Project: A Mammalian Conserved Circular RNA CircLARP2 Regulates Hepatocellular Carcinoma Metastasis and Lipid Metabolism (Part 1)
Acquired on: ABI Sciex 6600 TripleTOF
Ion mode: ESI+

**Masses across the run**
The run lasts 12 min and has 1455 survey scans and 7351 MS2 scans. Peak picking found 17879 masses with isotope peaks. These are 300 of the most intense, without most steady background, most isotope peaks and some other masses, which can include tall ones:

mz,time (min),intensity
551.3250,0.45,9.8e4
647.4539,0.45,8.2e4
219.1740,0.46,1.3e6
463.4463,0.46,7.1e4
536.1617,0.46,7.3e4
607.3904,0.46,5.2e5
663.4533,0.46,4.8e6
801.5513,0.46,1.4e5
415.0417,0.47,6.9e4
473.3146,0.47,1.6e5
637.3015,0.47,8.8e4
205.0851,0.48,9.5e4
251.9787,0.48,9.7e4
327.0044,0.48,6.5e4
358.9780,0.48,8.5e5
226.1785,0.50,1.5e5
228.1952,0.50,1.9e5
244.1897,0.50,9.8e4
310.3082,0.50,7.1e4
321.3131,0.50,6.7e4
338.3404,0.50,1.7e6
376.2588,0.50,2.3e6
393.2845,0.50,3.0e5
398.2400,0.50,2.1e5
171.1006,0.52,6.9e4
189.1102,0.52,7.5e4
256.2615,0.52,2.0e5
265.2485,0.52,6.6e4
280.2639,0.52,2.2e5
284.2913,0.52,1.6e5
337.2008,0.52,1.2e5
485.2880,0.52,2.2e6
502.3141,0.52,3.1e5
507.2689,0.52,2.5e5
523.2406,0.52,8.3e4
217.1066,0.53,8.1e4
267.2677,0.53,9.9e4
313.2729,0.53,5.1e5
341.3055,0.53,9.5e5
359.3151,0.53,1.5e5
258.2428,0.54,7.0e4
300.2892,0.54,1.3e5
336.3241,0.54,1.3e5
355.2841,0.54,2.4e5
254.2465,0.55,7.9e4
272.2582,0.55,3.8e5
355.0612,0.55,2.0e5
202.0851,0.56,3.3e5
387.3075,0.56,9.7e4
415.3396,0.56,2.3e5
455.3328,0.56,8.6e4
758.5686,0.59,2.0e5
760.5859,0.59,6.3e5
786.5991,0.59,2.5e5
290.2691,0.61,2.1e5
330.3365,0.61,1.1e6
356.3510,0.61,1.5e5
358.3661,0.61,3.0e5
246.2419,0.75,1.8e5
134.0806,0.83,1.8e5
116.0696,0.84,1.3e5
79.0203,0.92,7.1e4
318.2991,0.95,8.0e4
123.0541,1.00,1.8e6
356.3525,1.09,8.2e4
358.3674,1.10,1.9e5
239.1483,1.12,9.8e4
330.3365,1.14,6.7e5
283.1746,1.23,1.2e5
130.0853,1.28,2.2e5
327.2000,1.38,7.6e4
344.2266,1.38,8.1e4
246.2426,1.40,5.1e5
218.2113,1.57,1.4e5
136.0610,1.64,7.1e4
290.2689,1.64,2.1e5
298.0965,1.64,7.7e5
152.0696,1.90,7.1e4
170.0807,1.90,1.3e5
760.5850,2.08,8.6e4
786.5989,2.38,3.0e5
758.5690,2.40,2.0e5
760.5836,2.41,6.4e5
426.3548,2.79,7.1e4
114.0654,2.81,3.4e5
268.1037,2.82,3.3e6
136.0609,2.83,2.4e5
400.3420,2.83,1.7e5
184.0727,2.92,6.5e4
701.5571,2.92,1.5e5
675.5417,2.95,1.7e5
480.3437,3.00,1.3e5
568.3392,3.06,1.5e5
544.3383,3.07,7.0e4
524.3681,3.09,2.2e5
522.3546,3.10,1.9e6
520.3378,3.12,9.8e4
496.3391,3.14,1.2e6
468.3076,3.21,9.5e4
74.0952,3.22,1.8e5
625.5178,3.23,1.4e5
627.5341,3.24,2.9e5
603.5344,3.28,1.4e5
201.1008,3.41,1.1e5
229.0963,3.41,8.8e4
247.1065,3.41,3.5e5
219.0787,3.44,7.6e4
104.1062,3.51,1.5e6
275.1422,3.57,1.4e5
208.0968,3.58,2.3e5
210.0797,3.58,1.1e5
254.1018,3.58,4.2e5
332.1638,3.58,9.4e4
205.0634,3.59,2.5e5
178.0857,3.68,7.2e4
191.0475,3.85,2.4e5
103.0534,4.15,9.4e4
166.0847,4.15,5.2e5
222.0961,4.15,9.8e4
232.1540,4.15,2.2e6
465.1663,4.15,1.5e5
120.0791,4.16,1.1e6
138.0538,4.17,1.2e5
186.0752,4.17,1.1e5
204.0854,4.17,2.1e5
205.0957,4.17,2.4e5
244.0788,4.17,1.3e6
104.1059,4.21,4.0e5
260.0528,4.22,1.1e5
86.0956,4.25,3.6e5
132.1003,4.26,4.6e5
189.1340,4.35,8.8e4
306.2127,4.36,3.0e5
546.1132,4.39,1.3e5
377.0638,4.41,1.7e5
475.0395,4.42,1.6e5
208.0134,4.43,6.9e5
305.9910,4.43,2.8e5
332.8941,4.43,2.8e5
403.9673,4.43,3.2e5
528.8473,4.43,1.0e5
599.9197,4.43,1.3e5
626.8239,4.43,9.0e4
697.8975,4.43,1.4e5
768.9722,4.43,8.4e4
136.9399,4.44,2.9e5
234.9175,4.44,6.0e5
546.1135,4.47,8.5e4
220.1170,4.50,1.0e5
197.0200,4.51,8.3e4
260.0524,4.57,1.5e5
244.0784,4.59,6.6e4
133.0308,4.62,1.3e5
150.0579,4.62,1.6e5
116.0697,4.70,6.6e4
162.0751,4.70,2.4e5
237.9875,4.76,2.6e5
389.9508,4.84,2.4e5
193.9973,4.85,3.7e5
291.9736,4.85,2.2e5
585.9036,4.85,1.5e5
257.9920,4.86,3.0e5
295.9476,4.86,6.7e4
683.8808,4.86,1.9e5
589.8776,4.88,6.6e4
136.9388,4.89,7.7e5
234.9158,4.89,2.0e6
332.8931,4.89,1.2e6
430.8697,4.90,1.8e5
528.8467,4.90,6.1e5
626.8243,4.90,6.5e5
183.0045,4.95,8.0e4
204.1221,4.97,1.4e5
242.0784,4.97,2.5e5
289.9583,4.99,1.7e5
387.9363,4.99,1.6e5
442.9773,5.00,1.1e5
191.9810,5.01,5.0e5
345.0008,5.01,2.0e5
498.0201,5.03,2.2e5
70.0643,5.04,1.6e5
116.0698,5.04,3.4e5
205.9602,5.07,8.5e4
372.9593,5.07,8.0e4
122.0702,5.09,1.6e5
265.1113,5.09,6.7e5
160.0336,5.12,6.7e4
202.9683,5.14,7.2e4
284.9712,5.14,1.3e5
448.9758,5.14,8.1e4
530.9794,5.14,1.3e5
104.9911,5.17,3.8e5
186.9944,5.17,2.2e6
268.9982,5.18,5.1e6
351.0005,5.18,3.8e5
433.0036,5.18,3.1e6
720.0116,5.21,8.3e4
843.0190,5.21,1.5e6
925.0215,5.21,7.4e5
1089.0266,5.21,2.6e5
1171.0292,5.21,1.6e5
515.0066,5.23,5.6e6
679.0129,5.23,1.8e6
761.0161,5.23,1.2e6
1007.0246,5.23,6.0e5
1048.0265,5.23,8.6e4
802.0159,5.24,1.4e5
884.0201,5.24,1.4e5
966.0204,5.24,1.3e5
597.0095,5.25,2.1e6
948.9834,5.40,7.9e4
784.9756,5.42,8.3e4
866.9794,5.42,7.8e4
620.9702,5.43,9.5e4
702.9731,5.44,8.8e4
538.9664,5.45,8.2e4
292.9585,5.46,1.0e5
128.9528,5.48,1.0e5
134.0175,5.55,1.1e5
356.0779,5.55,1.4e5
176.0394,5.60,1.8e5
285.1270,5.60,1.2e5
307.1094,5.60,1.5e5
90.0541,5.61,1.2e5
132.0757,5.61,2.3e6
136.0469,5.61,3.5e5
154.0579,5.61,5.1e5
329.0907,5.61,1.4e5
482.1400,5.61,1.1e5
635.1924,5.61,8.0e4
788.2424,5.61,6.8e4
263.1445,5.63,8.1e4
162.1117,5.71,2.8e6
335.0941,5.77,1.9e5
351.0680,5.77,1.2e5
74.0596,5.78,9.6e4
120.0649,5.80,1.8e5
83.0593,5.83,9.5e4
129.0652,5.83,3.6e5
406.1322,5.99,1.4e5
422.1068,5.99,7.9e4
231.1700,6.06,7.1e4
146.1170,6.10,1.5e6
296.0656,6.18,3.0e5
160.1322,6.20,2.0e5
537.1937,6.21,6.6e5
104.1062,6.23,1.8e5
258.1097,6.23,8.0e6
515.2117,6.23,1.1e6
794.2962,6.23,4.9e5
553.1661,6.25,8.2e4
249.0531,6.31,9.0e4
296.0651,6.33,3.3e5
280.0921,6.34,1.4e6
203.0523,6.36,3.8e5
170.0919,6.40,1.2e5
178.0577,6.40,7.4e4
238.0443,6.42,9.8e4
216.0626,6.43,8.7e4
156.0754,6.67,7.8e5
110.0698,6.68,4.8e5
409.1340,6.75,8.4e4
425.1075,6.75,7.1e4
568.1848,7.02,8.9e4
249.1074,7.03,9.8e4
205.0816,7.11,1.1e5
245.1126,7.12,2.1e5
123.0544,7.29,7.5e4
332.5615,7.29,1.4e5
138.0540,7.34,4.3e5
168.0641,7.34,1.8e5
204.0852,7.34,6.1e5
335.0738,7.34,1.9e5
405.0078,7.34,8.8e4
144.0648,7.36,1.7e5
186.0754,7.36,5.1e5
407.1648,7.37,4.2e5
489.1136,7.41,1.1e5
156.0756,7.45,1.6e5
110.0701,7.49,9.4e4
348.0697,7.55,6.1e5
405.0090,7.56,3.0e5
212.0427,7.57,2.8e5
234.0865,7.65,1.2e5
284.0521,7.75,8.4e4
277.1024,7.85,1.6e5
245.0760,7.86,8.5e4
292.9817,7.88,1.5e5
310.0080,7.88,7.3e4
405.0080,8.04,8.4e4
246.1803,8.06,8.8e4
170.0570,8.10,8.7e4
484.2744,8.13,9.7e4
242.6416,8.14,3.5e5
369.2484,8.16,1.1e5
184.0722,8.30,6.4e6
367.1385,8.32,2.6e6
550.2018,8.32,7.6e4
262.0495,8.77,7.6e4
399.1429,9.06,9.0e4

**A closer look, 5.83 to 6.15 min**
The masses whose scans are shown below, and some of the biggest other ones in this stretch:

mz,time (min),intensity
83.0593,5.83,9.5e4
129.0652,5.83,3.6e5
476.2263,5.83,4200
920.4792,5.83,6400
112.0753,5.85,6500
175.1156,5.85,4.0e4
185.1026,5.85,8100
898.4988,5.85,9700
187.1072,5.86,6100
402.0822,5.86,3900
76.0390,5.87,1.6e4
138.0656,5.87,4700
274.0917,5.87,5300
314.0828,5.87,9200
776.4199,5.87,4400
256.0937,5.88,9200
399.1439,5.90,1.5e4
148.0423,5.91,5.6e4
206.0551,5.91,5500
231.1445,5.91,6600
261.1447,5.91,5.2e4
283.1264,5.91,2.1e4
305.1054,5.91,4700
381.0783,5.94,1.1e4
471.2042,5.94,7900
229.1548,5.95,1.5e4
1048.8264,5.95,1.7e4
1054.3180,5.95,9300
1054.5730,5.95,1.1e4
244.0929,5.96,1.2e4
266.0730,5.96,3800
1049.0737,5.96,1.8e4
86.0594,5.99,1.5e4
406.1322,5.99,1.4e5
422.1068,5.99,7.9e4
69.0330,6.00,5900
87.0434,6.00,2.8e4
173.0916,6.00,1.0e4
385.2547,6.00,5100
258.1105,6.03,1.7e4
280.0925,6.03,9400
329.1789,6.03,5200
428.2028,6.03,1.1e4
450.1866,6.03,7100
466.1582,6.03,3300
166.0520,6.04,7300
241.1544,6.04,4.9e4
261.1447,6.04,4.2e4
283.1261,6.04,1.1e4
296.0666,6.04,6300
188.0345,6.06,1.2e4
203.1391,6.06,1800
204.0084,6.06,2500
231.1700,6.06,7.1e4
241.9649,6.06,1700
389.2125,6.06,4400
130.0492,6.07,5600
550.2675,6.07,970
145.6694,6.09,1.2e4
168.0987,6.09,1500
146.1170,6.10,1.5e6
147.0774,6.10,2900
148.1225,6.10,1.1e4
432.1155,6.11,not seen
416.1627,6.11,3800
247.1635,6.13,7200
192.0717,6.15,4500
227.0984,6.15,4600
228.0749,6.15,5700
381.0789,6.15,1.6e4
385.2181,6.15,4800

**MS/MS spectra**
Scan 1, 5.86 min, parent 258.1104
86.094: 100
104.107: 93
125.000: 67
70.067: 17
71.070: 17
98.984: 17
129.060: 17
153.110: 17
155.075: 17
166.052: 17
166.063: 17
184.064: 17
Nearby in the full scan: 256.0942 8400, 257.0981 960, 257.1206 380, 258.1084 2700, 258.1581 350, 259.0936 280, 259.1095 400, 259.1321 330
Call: Tentative composition C8H21NO6P+. A better scan would help confirm this.

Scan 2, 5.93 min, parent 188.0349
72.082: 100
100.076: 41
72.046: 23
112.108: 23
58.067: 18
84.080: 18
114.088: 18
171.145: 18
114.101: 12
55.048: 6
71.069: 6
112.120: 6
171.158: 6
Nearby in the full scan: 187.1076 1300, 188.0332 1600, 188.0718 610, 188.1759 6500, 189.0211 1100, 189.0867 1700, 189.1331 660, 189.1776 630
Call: No confident formula. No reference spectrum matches. The spectrum may be mixed.

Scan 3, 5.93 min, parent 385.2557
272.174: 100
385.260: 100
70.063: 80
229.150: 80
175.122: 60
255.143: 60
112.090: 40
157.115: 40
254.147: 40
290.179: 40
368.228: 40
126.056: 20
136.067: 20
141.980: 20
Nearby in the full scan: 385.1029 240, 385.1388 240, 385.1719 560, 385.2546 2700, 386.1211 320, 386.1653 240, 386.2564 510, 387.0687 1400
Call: Precursor loses NH3 to 368.228. By mass alone: 126.056 C6H8NO2+. No confident formula. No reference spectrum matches.

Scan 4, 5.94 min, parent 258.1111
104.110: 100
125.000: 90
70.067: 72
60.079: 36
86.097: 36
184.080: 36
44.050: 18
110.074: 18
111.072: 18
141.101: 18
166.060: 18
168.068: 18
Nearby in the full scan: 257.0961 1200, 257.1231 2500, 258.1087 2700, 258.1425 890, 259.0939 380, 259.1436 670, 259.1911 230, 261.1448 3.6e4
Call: Assigned product ions: 125.000 C2H6O4P+, 60.079 C3H10N+. Tentative composition C8H21NO6P+. Some main peaks are unassigned, so the spectrum may be mixed.

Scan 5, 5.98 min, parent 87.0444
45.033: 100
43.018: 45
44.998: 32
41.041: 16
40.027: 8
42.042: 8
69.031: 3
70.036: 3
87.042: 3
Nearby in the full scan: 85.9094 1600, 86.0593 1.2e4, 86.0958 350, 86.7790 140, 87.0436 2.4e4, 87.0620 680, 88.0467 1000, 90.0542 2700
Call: Assigned ions: 45.033 C2H5O+, 44.998 CHO2+, 43.018 C2H3O+. Ion formula C4H7O2+; adduct and structure open. Confidence 1.00.

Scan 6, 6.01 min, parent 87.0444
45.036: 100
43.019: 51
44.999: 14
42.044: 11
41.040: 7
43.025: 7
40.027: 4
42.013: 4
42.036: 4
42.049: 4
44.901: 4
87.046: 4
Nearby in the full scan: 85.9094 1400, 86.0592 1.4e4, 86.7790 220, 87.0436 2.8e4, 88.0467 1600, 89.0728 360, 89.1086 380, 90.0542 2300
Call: Ion formula C4H7O2+; adduct and structure open. A better scan would help confirm this. Some main peaks are unassigned, so the spectrum may be mixed.

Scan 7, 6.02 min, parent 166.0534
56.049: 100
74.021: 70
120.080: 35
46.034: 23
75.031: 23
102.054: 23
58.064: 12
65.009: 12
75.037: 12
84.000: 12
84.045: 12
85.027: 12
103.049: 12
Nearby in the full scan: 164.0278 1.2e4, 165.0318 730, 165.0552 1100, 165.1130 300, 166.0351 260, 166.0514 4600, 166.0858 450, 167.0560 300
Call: Fragment formulas: 102.054 C4H8NO2+, 58.064 C3H8N+, 56.049 C3H6N+. Likely Methionine sulfoxide, C[S+]([O-])CCC(N)C(=O)O (C5H11NO3S, [M+H]+). Confidence 0.83. Likely class: Carboxylic acids and derivatives.
Structure candidates for C5H11NO3S [M+H]+, most likely first: Methionine sulfoxide, C[S+]([O-])CCC(N)C(=O)O 83%; not listed 17%

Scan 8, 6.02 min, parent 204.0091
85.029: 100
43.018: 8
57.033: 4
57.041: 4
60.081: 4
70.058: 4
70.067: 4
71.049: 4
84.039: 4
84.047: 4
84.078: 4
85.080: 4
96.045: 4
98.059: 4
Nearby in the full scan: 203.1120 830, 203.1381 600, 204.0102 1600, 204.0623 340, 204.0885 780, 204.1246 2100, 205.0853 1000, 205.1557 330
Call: Elutes with scan 7, and the two masses fit one molecule, C5H11NO3S, as [M+H]+ there and [M+K]+ here. Likely Methionine sulfoxide, C[S+]([O-])CCC(N)C(=O)O (C5H11NO3S, [M+K]+). Confidence 0.81. Likely class: Carboxylic acids and derivatives. This ion alone may not settle the call. The spectrum may be mixed.

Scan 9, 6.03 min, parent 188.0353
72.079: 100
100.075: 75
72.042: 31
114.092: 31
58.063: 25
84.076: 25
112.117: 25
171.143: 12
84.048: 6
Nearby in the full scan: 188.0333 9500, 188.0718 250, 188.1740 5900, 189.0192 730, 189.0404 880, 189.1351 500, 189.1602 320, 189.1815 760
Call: Comes out with scan 7, and together they fit one molecule, C5H11NO3S, as [M+H]+ there and [M+Na]+ here. Likely Methionine sulfoxide, C[S+]([O-])CCC(N)C(=O)O (C5H11NO3S, [M+Na]+). Confidence 0.81. Likely class: Carboxylic acids and derivatives. This ion alone may not settle the call.

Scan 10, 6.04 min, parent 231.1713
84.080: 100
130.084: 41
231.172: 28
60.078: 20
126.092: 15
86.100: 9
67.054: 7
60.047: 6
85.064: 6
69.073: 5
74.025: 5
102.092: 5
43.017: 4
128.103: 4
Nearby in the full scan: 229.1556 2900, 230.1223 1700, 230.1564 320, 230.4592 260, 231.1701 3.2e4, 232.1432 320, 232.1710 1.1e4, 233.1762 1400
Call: By mass alone: 126.092 C7H12NO+, 102.092 C5H12NO+, 84.080 C5H10N+, 67.054 C5H7+. Often a marker: 84.080 (lysine or pipecolate immonium); isomers are possible. No confident formula. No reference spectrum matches.

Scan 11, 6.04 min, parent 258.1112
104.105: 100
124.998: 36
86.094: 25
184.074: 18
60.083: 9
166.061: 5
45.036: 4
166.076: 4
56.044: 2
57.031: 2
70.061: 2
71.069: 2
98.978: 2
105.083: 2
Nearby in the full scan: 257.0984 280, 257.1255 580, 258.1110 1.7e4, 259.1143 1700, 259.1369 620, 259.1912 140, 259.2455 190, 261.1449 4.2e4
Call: Fragments: 184.074 C5H15NO4P+, 124.998 C2H6O4P+, 104.105 C5H14NO+. [M+H]+ of Glycero-3-phosphocholine (C8H20NO6P); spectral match. C(OP(=O)([O-])OCC[N+](C)(C)C)C(O)CO. Class: Glycerophospholipids.

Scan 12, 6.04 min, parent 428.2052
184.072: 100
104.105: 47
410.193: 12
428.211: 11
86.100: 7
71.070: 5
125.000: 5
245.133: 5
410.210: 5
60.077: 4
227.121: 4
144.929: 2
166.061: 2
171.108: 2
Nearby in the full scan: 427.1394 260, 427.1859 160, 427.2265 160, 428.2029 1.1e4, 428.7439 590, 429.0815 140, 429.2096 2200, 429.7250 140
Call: Precursor loses H2O to 410.193. Assigned ions: 410.193 C17H33NO8P+, 184.072 C5H15NO4P+, 125.000 C2H6O4P+, 104.105 C5H14NO+. A weak lead: LPC 9:1;O2, C17H34NO9P, [M+H]+. Confidence 0.61.

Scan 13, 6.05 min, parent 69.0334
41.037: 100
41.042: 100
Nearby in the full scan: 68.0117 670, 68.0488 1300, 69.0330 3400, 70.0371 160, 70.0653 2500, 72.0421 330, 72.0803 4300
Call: Ion formula C4H5O+; adduct and structure open. This ion alone may not settle the call. Confidence 0.98.

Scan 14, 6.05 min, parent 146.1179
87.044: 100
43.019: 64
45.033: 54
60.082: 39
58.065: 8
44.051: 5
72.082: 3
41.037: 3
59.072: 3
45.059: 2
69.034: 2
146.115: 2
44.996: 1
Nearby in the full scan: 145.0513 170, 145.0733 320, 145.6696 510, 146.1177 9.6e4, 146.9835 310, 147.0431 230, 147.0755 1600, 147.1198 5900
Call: The precursor loses C3H9N (trimethylamine) to 87.044. Characteristic ions: 60.082 protonated trimethylamine. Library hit: Deoxycarnitine; C7H16NO2; [M]+; C[N+](C)(C)CCCC(=O)O. Belongs to Lipids and lipid-like molecules > Fatty Acyls.

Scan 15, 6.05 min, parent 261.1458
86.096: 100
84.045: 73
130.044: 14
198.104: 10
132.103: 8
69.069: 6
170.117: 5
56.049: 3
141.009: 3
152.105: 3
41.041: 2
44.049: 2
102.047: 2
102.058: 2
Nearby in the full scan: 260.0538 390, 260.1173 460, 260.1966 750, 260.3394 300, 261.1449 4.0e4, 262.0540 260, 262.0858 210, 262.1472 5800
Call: Fragment formulas: 86.096 C5H12N+, 84.045 C4H6NO+, 69.069 C5H9+. Level 3: C11H20N2O5 | [M+H]+ | gamma-Glutamylleucine or isomer | CC(C)CC(NC(=O)CCC(N)C(=O)O)C(=O)O. Class: Organic acids and derivatives > Carboxylic acids and derivatives.

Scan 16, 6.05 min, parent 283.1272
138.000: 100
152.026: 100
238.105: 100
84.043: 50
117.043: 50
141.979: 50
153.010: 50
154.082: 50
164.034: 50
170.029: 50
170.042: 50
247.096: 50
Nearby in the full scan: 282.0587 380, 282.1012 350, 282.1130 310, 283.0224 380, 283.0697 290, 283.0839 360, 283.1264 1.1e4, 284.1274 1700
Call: Elutes with scan 15, and together they fit one molecule, C11H20N2O5, as [M+H]+ there and [M+Na]+ here. So this ion is probably C11H20N2NaO5+.

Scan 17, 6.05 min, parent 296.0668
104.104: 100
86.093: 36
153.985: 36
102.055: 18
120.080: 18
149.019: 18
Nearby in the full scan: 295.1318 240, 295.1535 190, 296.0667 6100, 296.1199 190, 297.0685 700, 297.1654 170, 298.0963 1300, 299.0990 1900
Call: Appears at about the same time as scan 11, and together they fit one molecule, C8H20NO6P, as [M+H]+ there and [M+K]+ here. The ion is then C8H20KNO6P+.

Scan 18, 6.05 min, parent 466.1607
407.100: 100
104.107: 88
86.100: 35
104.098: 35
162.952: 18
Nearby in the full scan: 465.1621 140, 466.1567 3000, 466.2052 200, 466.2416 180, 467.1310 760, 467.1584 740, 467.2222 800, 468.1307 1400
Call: Elutes with scan 12, and together they fit one molecule, C17H34NO9P, as [M+H]+ there and [M+K]+ here. The ion is then C17H34KNO9P+.

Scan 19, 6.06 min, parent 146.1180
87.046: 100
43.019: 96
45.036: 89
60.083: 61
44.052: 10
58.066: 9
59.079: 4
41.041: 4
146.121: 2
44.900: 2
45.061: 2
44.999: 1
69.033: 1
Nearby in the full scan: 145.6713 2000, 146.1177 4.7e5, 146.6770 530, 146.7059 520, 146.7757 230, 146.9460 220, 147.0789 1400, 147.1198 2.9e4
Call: Assigned ions: 58.066 C3H8N+, 43.019 C2H3O+. C7H16NO2, seen as [M]+. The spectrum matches Deoxycarnitine, C[N+](C)(C)CCCC(=O)O (MSI level 2). Belongs to Lipids and lipid-like molecules > Fatty Acyls.

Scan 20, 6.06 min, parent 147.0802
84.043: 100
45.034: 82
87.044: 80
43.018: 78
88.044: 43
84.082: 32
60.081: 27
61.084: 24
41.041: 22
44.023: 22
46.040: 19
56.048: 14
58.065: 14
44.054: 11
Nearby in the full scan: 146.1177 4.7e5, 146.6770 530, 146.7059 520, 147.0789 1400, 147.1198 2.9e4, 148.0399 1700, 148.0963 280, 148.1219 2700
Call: By mass alone: 84.082 C5H10N+, 45.034 C2H5O+, 43.018 C2H3O+. Often a marker: 84.082 (lysine or pipecolate immonium); isomers are possible. No confident formula. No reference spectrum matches. The spectrum may be mixed.

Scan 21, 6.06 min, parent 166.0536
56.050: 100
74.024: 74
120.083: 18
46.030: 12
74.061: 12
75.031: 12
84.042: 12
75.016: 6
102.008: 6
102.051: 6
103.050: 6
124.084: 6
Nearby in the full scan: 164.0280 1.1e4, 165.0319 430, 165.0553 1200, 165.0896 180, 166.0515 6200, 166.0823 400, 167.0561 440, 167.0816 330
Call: Assigned product ions: 74.061 C3H8NO+, 74.024 C2H4NO2+, 56.050 C3H6N+. C5H11NO3S, [M+H]+: Methionine sulfoxide or an isomer (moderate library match). CS(=O)CCC(N)C(=O)O. Belongs to Organic acids and derivatives / Carboxylic acids and derivatives.

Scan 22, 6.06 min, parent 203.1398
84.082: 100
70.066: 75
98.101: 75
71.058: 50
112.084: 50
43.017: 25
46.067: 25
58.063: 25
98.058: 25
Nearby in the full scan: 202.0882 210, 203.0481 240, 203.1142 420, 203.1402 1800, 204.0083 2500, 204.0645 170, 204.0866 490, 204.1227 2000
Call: Fragments: 84.082 C5H10N+, 70.066 C4H8N+, 43.017 C2H3O+. Tentative composition C9H19N2O3+.

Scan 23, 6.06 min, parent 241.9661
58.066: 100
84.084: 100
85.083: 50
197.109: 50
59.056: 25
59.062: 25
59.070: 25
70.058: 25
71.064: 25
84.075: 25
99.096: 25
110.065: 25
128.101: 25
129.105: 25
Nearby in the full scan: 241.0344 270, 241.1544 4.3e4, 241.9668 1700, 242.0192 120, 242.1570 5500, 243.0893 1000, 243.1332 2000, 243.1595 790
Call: No confident formula. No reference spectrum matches. The spectrum may be mixed.

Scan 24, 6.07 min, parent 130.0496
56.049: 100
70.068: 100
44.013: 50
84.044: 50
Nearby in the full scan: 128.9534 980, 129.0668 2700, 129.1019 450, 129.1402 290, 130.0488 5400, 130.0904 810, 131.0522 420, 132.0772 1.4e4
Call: Precursor loses CH2O2 to 84.044, C2H2O3 to 56.049. Likely formula C5H7NO3 ([M+H]+, ion C5H8NO3+). Confidence 0.77.
Structure candidates for C5H7NO3 [M+H]+, most likely first: Pyroglutamic acid, O=C1CCC(C(=O)O)N1 29%; 6-oxa-3-azabicyclo[3.1.0]hexane-2-carboxylic acid, O=C(O)C1NCC2OC21 7%; 4-Oxoproline, O=C1CNC(C(=O)O)C1 5%; not listed 59%

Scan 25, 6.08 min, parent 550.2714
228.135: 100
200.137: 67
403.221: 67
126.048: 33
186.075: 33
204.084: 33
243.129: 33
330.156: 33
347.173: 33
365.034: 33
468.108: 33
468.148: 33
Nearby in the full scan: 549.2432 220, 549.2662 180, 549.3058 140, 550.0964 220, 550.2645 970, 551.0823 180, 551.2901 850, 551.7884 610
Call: Likely formula C22H39N5O11 ([M+H]+, ion C22H40N5O11+). A better scan would help confirm this. Confidence 0.76.

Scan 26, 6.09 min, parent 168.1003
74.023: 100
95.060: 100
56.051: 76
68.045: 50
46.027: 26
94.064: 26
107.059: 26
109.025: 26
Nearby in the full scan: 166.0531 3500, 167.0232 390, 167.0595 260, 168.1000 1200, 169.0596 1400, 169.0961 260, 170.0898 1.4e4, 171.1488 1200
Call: Ion formula C7H15NNaO2+; adduct and structure open. This ion alone may not settle the call. Confidence 0.95.

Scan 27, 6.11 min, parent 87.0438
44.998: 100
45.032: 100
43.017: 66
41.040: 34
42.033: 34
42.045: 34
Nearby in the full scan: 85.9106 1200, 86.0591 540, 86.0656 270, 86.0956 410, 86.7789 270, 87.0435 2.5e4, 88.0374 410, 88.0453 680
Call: Fragment formulas: 45.032 C2H5O+, 44.998 CHO2+, 43.017 C2H3O+. Likely formula C4H6O2 ([M+H]+, ion C4H7O2+). Confidence 0.98.
Structure candidates for C4H6O2 [M+H]+, most likely first: beta-Butyrolactone, CC1CC(=O)O1 22%; Crotonic acid, CC=CC(=O)O 7%; CC(=O)C(C)=O 3%; Vinyl acetate, C=COC(C)=O 3%; not listed 65%

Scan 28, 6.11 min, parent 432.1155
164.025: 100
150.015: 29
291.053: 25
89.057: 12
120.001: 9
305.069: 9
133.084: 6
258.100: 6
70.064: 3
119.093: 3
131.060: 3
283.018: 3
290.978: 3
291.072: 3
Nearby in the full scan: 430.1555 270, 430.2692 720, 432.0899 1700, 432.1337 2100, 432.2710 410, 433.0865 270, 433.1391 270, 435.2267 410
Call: No confident formula. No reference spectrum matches.

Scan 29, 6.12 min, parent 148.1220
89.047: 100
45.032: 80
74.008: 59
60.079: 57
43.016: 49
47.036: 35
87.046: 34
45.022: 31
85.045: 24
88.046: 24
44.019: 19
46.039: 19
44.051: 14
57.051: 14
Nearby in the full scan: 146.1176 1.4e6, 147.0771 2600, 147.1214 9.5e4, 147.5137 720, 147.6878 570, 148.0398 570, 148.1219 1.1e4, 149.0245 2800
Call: No confident formula. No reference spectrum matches.

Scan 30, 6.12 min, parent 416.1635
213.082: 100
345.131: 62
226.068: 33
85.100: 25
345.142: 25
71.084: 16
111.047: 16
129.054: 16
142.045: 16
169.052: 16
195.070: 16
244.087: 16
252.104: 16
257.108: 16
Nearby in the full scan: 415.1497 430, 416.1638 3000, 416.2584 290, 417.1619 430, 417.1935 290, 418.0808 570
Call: Precursor loses C8H13NO5 to 213.082. Tentative composition C15H27N3NaO9+. This ion alone may not settle the call. Confidence 0.70.

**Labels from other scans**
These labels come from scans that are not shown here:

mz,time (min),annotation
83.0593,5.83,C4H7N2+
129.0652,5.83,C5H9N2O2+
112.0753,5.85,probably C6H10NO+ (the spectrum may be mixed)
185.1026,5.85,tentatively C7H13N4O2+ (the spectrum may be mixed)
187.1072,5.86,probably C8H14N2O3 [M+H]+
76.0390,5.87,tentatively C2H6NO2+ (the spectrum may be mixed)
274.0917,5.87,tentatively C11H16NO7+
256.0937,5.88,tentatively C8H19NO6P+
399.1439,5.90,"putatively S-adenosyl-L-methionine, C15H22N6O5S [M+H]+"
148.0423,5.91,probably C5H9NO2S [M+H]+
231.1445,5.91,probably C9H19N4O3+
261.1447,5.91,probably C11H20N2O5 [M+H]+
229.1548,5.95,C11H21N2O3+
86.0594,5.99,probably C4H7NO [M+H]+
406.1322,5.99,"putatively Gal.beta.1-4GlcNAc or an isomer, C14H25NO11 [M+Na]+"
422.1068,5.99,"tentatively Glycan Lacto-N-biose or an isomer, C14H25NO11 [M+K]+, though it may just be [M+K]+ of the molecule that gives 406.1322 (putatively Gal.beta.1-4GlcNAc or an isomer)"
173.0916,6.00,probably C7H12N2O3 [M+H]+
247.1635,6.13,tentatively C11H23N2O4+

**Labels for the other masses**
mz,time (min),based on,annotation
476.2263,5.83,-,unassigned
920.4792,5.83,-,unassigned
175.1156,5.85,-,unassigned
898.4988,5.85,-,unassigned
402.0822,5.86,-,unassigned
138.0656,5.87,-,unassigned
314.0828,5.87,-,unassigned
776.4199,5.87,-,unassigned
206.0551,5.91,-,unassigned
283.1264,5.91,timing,probably [M+Na]+ of the molecule that gives 261.1447 (C11H20N2O5)
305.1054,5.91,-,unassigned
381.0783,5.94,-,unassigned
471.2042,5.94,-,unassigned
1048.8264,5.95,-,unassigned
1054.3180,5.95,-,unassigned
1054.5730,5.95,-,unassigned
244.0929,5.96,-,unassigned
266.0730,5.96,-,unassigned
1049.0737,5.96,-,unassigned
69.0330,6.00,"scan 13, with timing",probably [M+H-H2O]+ of the molecule that gives 87.0434 (C4H6O2)
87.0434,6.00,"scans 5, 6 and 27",probably C4H6O2 [M+H]+
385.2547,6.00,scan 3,unassigned
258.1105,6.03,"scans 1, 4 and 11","putatively Glycero-3-phosphocholine, C8H20NO6P [M+H]+"
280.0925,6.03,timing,probably [M+Na]+ of the molecule that gives 258.1105 (putatively Glycero-3-phosphocholine)
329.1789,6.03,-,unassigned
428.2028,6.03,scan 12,"tentatively LPC 9:1;O2, C17H34NO9P [M+H]+"
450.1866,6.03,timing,probably [M+Na]+ of the molecule that gives 428.2028 (tentatively LPC 9:1;O2)
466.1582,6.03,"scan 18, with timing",probably [M+K]+ of the molecule that gives 428.2028 (tentatively LPC 9:1;O2)
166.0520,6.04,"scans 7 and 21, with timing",probably [M+H]+ of the molecule that gives 188.0345 (likely Methionine sulfoxide)
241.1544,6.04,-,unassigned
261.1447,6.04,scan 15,"tentatively gamma-Glutamylleucine or an isomer, C11H20N2O5 [M+H]+"
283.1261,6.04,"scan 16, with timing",probably [M+Na]+ of the molecule that gives 261.1447 (tentatively gamma-Glutamylleucine or an isomer)
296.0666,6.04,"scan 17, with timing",probably [M+K]+ of the molecule that gives 258.1105 (putatively Glycero-3-phosphocholine)
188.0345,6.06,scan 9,"likely Methionine sulfoxide, C5H11NO3S [M+Na]+"
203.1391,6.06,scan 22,tentatively C9H19N2O3+
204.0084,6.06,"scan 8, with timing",probably [M+K]+ of the molecule that gives 188.0345 (likely Methionine sulfoxide)
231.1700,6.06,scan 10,unassigned
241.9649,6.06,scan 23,unassigned
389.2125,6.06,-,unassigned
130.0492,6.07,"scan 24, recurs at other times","probably C5H7NO3 [M+H]+ (perhaps background, or a peak's tail)"
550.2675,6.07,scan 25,probably C22H39N5O11 [M+H]+
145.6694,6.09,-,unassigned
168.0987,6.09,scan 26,probably C7H15NNaO2+
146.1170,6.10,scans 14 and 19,"putatively Deoxycarnitine, C7H16NO2 [M]+"
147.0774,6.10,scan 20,unassigned
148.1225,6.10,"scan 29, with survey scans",probably an isotope peak of 146.1170
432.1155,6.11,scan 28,unassigned
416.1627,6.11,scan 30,tentatively C15H27N3NaO9+
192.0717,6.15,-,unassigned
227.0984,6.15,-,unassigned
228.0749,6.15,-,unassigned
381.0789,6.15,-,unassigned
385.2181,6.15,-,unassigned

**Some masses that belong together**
- At 5.91 min, 2 masses probably come from one molecule, C11H20N2O5: 261.1447 [M+H]+ and 283.1264 [M+Na]+.
- At 6.00 min, 2 masses probably come from one molecule, C4H6O2: 87.0434 [M+H]+ and 69.0330 [M+H-H2O]+.
- At 6.03 min, 3 masses probably come from one molecule, putatively Glycero-3-phosphocholine (C8H20NO6P): 258.1105 [M+H]+, 280.0925 [M+Na]+ and 296.0666 [M+K]+.
- At 6.03 min, 3 masses probably come from one molecule, tentatively LPC 9:1;O2 (C17H34NO9P): 428.2028 [M+H]+, 450.1866 [M+Na]+ and 466.1582 [M+K]+.
- At 6.04 min, 2 masses probably come from one molecule, tentatively gamma-Glutamylleucine or an isomer (C11H20N2O5): 261.1447 [M+H]+ and 283.1261 [M+Na]+.
- At 6.06 min, 3 masses probably come from one molecule, likely Methionine sulfoxide (C5H11NO3S): 188.0345 [M+Na]+, 166.0520 [M+H]+ and 204.0084 [M+K]+.